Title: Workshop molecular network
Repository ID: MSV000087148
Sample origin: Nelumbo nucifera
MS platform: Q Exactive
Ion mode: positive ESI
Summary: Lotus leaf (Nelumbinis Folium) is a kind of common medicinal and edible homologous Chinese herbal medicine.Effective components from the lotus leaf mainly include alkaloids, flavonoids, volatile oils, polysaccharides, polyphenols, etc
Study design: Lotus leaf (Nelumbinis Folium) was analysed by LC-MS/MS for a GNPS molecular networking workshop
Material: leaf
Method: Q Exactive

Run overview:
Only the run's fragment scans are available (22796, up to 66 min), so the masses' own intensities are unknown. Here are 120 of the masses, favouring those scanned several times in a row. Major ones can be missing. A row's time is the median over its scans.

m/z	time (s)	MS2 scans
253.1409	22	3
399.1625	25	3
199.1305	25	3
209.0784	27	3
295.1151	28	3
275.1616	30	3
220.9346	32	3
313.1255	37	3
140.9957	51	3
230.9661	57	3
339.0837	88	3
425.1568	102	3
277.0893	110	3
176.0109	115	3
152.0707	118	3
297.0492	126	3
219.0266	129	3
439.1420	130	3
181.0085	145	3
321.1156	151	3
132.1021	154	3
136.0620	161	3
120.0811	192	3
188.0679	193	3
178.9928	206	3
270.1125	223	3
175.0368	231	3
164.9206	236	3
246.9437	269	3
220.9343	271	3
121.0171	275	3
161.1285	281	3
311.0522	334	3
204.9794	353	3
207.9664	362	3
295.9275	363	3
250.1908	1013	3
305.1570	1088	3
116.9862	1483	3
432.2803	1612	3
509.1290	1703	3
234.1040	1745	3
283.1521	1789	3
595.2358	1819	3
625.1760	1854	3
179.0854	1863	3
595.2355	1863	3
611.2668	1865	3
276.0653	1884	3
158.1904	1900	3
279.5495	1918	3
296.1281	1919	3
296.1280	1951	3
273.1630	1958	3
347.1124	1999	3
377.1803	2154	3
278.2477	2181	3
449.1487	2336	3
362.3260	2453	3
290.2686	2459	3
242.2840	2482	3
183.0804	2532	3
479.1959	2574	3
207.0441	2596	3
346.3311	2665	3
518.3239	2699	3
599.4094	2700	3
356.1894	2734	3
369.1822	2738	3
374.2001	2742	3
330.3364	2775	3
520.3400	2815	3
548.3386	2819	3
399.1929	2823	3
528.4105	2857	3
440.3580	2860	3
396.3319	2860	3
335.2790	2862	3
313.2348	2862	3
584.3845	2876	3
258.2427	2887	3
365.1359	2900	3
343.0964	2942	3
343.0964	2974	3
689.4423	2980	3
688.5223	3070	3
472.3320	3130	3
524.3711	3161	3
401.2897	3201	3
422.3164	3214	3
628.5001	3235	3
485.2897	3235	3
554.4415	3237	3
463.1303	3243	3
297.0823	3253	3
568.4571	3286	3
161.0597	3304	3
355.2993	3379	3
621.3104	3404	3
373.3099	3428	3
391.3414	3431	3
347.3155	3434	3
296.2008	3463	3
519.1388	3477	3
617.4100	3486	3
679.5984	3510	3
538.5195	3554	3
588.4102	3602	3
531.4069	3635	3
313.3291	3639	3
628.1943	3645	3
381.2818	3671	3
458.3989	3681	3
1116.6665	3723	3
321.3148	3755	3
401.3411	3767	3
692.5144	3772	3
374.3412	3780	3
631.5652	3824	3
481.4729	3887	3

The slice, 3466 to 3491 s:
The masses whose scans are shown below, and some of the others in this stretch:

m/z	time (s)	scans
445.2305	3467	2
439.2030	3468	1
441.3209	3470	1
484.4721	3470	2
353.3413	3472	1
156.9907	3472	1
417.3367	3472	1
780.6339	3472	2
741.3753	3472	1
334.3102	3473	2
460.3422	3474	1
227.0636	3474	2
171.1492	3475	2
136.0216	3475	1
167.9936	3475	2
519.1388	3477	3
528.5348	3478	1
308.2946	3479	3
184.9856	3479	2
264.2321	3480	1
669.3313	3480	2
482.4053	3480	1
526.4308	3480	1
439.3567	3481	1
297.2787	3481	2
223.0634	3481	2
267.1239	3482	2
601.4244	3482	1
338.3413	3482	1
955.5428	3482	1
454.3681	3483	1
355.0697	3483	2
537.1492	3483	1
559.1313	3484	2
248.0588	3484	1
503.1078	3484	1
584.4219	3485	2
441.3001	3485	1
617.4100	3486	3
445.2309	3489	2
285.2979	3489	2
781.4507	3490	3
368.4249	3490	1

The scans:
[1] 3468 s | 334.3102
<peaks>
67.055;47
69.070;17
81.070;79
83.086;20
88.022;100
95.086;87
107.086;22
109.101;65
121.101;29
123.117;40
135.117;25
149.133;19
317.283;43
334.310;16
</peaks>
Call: Composition C22H40NO+; not identified further. Estimated probability 1.00.
Annotated peaks:
334.310 precursor
149.133 C11H17+ loss of C11H23NO
135.117 C10H15+ loss of C12H25NO
123.117 C9H15+
121.101 C9H13+
109.101 C8H13+
107.086 C8H11+
95.086 C7H11+
83.086 C6H11+
81.070 C6H9+
69.070 C5H9+
67.055 C5H7+

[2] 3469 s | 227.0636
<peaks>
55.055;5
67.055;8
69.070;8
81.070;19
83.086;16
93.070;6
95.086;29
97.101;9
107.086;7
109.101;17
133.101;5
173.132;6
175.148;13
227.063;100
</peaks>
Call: No confident formula. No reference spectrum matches.

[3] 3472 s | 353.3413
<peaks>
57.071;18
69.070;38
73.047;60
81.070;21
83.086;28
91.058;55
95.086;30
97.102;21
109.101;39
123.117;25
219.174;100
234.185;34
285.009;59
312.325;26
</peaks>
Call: Ion C23H45O2+, likely [M+H]+ of C23H44O2; structure open. Much of the strong signal is not assigned to this ion.

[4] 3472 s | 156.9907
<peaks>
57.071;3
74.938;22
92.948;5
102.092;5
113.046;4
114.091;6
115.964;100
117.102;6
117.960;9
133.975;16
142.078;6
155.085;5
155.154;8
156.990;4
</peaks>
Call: Reads as inorganic or metal-containing ion. Estimated probability 0.80.

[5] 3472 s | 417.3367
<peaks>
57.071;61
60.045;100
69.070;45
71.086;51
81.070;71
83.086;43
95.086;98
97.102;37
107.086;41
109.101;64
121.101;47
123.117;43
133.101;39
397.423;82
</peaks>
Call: Ion formula probably C27H45O3+. Estimated probability 0.87.
Annotated peaks:
133.101 C10H13+
123.117 C9H15+
121.101 C9H13+
109.101 C8H13+
107.086 C8H11+
97.102 C7H13+
95.086 C7H11+
83.086 C6H11+
81.070 C6H9+
71.086 C5H11+
69.070 C5H9+
57.071 C4H9+
Ranked candidates for C27H44O3 [M+H]+:
Calcitriol, C=C1C(=CC=C2CCCC3(C)C2CCC3C(C)CCCC(C)(C)O)CC(O)CC1O 0.24
Secalciferol, C=C1CCC(O)CC1=CC=C1CCCC2(C)C1CCC2C(C)CCC(O)C(C)(C)O 0.18
epoxy-7alpha-hydroxycholesterol, CC(CCC1OC1(C)C)C1CCC2C3C(O)C=C4CC(O)CCC4(C)C3CCC12C 0.14
Tacalcitol, C=C1C(=CC=C2CCCC3(C)C2CCC3C(C)CCC(O)C(C)C)CC(O)CC1O 0.09
none of these 0.35

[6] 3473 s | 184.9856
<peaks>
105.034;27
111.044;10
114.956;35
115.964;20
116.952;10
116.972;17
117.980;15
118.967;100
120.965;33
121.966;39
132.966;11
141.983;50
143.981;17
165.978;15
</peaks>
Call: Reads as inorganic or metal-containing ion. Estimated probability 0.80.

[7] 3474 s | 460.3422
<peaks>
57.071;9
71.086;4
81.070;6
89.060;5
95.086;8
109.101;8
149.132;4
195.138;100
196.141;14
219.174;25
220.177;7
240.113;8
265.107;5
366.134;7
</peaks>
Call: Ion C28H46NO4+, likely [M+NH4]+ of C28H42O4; structure open. Estimated probability 0.77.
Annotated peaks:
219.174 C15H23O+
195.138 C12H19O2+
149.132 C11H17+
109.101 C8H13+
95.086 C7H11+
81.070 C6H9+
71.086 C5H11+
57.071 C4H9+

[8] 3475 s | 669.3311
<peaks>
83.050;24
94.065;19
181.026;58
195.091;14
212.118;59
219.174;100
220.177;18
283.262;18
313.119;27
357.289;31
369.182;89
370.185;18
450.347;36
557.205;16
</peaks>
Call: Low-mass fragments fit 94.065 C6H8N+, 83.050 C5H7O+. No confident formula. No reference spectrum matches.

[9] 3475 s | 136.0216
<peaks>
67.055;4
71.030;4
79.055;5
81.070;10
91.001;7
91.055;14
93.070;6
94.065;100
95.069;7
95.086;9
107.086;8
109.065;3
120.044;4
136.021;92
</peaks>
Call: Ion formula probably C7H6NS+. This spectrum alone may not be enough to confirm it.

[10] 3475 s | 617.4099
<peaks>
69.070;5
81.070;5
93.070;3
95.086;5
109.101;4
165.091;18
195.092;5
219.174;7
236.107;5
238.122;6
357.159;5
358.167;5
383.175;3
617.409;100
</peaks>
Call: Low-mass fragments fit 109.101 C8H13+, 95.086 C7H11+, 93.070 C7H9+, 81.070 C6H9+. No confident formula. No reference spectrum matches.

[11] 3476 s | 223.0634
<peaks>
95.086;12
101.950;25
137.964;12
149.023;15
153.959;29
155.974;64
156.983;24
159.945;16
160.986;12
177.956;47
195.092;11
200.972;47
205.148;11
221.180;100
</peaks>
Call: Likely iron adduct ion: FeC8H18NONa+. Estimated probability 0.94.

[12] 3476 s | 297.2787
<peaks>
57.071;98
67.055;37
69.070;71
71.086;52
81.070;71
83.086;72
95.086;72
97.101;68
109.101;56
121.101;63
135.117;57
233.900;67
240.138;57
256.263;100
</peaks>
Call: Composition C19H37O2+; not identified further. Estimated probability 1.00. Likely class: Fatty Acyls.
Annotated peaks:
135.117 C10H15+
121.101 C9H13+
109.101 C8H13+ loss of C11H24O2
97.101 C7H13+
95.086 C7H11+
83.086 C6H11+
81.070 C6H9+
71.086 C5H11+
69.070 C5H9+
67.055 C5H7+
57.071 C4H9+

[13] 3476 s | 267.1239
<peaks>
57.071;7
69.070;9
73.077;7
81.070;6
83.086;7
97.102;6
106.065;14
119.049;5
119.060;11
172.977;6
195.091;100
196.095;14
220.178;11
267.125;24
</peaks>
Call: Tentative formulas, best first: C15H15N4O+, score 0.76. Top candidate: [M+H]+ of C15H14N4O. Assuming C15H15N4O+: assigned ions: 195.091 C13H11N2+, 119.060 C7H7N2+, 119.049 C8H7O+, 106.065 C7H8N+, 81.070 C6H9+, 73.077 C3H9N2+, 69.070 C5H9+, 57.071 C4H9+. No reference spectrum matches.

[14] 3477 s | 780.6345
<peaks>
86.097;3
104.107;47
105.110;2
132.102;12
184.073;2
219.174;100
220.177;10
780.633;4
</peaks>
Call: Ion formula probably C46H86NO8+.
Annotated peaks:
780.633 precursor
219.174 C15H23O+
132.102 C6H14NO2+
104.107 C5H14NO+

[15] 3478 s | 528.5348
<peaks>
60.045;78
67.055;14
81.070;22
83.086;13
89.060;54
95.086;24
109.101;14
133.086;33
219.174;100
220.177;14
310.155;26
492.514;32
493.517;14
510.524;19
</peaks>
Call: Ion formula probably C33H70NO3+. Estimated probability 0.62. Likely class: Fatty Acyls.
Annotated peaks:
510.524 C33H68NO2+ loss of H2O
492.514 C33H66NO+ loss of 2 H2O
109.101 C8H13+
95.086 C7H11+
83.086 C6H11+
81.070 C6H9+
67.055 C5H7+

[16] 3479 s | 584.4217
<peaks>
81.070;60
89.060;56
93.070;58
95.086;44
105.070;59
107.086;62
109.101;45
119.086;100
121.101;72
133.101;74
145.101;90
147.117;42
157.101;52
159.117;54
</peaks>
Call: Low-mass fragments fit 159.117 C12H15+, 157.101 C12H13+, 147.117 C11H15+, 145.101 C11H13+, 133.101 C10H13+, 121.101 C9H13+, 119.086 C9H11+, 109.101 C8H13+, 107.086 C8H11+, 105.070 C8H9+, 95.086 C7H11+, 93.070 C7H9+, 89.060 C4H9O2+, 81.070 C6H9+. No confident formula. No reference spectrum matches.

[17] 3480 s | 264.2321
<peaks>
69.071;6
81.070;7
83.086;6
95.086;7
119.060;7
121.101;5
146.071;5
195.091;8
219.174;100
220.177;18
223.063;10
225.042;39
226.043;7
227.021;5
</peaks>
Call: Ion formula probably C17H30NO+. Estimated probability 0.73. Likely class: Benzene and substituted derivatives. This scan alone may not settle the call.
Annotated peaks:
219.174 C15H23O+ loss of C2H7N
121.101 C9H13+ loss of C8H17NO
95.086 C7H11+ loss of C10H19NO
83.086 C6H11+ loss of C11H19NO
81.070 C6H9+ loss of C11H21NO
69.071 C5H9+ loss of C12H21NO

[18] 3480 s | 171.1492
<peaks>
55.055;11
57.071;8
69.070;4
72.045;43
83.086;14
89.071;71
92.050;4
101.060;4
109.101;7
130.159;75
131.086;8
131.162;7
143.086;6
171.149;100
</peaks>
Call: Tentatively 3-Cyclohexyl-1,1-dimethylurea, CN(C)C(=O)NC1CCCCC1 (C9H18N2O, [M+H]+). Estimated probability 0.51.
Annotated peaks:
171.149 precursor
109.101 C8H13+ loss of CH6N2O
92.050 C6H6N+
89.071 C3H9N2O+ loss of C6H10
83.086 C6H11+ loss of C3H8N2O
72.045 C3H6NO+ loss of C6H13N
69.070 C5H9+ loss of C4H10N2O
57.071 C4H9+ loss of C5H10N2O
55.055 C4H7+ loss of C5H12N2O
Ranked candidates for C9H18N2O [M+H]+:
3-Cyclohexyl-1,1-dimethylurea, CN(C)C(=O)NC1CCCCC1 0.51
none of these 0.49

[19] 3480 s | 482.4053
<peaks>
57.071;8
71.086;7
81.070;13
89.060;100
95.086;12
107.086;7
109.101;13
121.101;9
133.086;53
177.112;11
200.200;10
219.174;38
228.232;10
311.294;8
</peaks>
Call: Ion C25H56NO7+, likely [M+NH4]+ of C25H52O7; structure open. This scan alone may not settle the call. Estimated probability 0.77.
Annotated peaks:
228.232 C14H30NO+
219.174 C15H23O+
200.200 C12H26NO+
121.101 C9H13+
109.101 C8H13+
107.086 C8H11+
95.086 C7H11+
81.070 C6H9+
71.086 C5H11+
57.071 C4H9+
Ranked candidates for C25H52O7 [M+NH4]+:
CCCCCCCCCCCCCOCCOCCOCCOCCOCCOCCO 0.15
CCCCCCCCCCCC(C)OCCOCCOCCOCCOCCOCCO (in silico) 0.09
none of these 0.76

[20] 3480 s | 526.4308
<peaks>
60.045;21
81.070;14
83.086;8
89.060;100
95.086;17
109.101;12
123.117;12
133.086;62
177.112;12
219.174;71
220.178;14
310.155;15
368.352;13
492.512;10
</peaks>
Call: Low-mass fragments fit 133.086 C6H13O3+, 123.117 C9H15+, 109.101 C8H13+, 95.086 C7H11+, 89.060 C4H9O2+, 83.086 C6H11+, 81.070 C6H9+. No confident formula. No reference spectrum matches.

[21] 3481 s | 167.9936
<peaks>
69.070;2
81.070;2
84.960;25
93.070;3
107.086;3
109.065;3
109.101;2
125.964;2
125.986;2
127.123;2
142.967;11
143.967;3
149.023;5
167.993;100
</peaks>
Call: No confident formula. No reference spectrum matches.

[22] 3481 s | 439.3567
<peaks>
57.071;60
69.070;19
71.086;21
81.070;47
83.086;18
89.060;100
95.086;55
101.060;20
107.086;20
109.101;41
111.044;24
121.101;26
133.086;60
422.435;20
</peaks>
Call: Composition C30H47O2+; not identified further. Estimated probability 0.96.
Annotated peaks:
121.101 C9H13+
111.044 C6H7O2+
109.101 C8H13+
107.086 C8H11+
101.060 C5H9O2+
95.086 C7H11+
83.086 C6H11+
81.070 C6H9+
71.086 C5H11+
69.070 C5H9+
57.071 C4H9+

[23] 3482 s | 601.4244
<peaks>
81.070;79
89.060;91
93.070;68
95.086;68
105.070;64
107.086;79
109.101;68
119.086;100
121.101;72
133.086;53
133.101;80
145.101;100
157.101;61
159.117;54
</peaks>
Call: Composition C40H57O4+; not identified further. Estimated probability 1.00. Likely class: Prenol lipids.
Annotated peaks:
159.117 C12H15+
157.101 C12H13+
145.101 C11H13+
133.101 C10H13+
121.101 C9H13+
119.086 C9H11+
109.101 C8H13+
107.086 C8H11+
105.070 C8H9+
95.086 C7H11+
93.070 C7H9+
81.070 C6H9+

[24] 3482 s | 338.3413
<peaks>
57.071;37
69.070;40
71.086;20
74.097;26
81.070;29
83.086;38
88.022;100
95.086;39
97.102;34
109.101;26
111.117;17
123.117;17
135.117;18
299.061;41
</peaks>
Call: Composition C22H44NO+; not identified further. Estimated probability 1.00. Likely class: Fatty Acyls.
Annotated peaks:
135.117 C10H15+
123.117 C9H15+
111.117 C8H15+
109.101 C8H13+
97.102 C7H13+
95.086 C7H11+
83.086 C6H11+
81.070 C6H9+
74.097 C4H12N+
71.086 C5H11+
69.070 C5H9+
57.071 C4H9+

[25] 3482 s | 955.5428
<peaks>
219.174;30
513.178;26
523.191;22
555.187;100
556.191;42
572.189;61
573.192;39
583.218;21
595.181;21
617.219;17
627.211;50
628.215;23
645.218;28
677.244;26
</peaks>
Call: No confident formula. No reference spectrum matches.

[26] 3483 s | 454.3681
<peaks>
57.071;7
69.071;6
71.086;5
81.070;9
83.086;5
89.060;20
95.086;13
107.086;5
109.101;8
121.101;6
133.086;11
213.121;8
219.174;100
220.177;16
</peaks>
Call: Ion formula probably C30H48NO2+. Estimated probability 0.51.
Annotated peaks:
219.174 C15H23O+
121.101 C9H13+
109.101 C8H13+
107.086 C8H11+
95.086 C7H11+
83.086 C6H11+
81.070 C6H9+
71.086 C5H11+
69.071 C5H9+
57.071 C4H9+

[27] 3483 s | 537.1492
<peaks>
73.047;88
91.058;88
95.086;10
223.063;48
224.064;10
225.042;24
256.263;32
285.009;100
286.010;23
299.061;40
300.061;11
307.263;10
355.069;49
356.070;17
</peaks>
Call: Reads as siloxane background ion. Estimated probability 0.95.

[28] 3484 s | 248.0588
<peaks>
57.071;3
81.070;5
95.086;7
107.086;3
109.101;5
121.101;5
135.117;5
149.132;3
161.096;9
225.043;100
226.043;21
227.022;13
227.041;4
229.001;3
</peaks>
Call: Reads as siloxane background ion. Estimated probability 0.95.

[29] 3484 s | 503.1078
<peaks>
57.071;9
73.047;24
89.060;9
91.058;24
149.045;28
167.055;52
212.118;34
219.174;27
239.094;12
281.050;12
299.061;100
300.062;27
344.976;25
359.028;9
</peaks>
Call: Low-mass fragments fit 149.045 C5H9O5+, 89.060 C4H9O2+. No confident formula. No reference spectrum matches.

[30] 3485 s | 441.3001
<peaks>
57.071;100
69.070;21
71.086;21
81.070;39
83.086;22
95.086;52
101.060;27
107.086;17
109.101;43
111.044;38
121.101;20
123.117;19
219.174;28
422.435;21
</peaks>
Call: Ion formula probably C28H41O4+. Estimated probability 0.63.
Annotated peaks:
219.174 C15H23O+
123.117 C9H15+
121.101 C9H13+
111.044 C6H7O2+
109.101 C8H13+
107.086 C8H11+
101.060 C5H9O2+
95.086 C7H11+
83.086 C6H11+
81.070 C6H9+
71.086 C5H11+
69.070 C5H9+
57.071 C4H9+

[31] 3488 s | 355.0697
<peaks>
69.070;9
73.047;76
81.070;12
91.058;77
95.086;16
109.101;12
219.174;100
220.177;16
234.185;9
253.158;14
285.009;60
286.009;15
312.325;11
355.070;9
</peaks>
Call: Reads as siloxane background ion. Estimated probability 0.95.

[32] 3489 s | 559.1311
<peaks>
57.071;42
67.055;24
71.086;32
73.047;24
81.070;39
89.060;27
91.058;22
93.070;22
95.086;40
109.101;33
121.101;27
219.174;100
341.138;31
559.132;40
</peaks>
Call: Low-mass fragments fit 121.101 C9H13+, 109.101 C8H13+, 95.086 C7H11+, 93.070 C7H9+, 89.060 C4H9O2+, 81.070 C6H9+, 71.086 C5H11+. No confident formula. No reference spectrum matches.

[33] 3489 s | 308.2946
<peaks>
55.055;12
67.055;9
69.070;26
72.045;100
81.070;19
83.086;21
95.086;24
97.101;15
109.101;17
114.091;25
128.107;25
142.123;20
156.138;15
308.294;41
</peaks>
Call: Tentatively the lipid FA 18:2 amide of dimethylamine (C20H37NO, [M+H]+). Estimated probability 0.50.
Annotated peaks:
308.294 precursor
156.138 C9H18NO+ loss of C11H20
142.123 C8H16NO+ loss of C12H22
128.107 C7H14NO+ loss of C13H24
114.091 C6H12NO+ loss of C14H26
109.101 C8H13+ loss of C12H25NO
97.101 C7H13+
95.086 C7H11+
83.086 C6H11+
81.070 C6H9+
72.045 C3H6NO+
69.070 C5H9+
67.055 C5H7+
55.055 C4H7+

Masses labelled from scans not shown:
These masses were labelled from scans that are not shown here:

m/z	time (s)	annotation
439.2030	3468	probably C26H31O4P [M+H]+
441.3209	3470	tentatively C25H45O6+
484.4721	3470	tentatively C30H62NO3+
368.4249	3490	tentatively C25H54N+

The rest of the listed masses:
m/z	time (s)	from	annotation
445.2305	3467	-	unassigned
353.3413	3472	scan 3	probably C23H44O2 [M+H]+ (the spectrum may be mixed)
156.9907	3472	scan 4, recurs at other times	probably an inorganic or metal-containing ion (perhaps background, or a peak's tail)
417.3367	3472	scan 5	tentatively C27H45O3+
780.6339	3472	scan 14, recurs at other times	tentatively C46H86NO8+ (perhaps background, or a peak's tail)
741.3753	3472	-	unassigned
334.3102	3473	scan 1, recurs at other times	C22H40NO+ (perhaps background, or a peak's tail)
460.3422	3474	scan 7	probably C28H42O4 [M+NH4]+
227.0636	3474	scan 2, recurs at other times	unassigned (perhaps background, or a peak's tail)
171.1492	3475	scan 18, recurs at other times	tentatively 3-Cyclohexyl-1,1-dimethylurea, C9H18N2O [M+H]+ (perhaps background, or a peak's tail)
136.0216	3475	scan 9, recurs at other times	tentatively C7H6NS+ (perhaps background, or a peak's tail)
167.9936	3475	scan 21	unassigned
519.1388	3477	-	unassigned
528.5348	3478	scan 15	tentatively C33H70NO3+
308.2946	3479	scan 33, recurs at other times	tentatively FA 18:2 amide of dimethylamine, C20H37NO [M+H]+ (perhaps background, or a peak's tail)
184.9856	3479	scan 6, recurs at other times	probably an inorganic or metal-containing ion (perhaps background, or a peak's tail)
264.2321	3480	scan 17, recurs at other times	tentatively C17H30NO+ (perhaps background, or a peak's tail)
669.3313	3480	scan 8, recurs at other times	unassigned (perhaps background, or a peak's tail)
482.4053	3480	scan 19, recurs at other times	probably C25H52O7 [M+NH4]+ (perhaps background, or a peak's tail)
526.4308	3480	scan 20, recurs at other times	unassigned (perhaps background, or a peak's tail)
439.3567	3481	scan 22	C30H47O2+
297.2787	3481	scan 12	C19H37O2+
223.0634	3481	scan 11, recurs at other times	probably an iron adduct ion (perhaps background, or a peak's tail)
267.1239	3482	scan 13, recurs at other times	unassigned (perhaps background, or a peak's tail)
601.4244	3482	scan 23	C40H57O4+
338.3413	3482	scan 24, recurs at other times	C22H44NO+ (perhaps background, or a peak's tail)
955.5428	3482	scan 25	unassigned
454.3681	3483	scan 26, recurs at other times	tentatively C30H48NO2+ (perhaps background, or a peak's tail)
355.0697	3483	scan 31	probably a siloxane background ion
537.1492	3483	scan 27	probably a siloxane background ion
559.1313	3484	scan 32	unassigned
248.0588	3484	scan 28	probably a siloxane background ion
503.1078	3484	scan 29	unassigned
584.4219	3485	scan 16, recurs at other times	unassigned (perhaps background, or a peak's tail)
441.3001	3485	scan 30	tentatively C28H41O4+
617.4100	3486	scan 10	unassigned
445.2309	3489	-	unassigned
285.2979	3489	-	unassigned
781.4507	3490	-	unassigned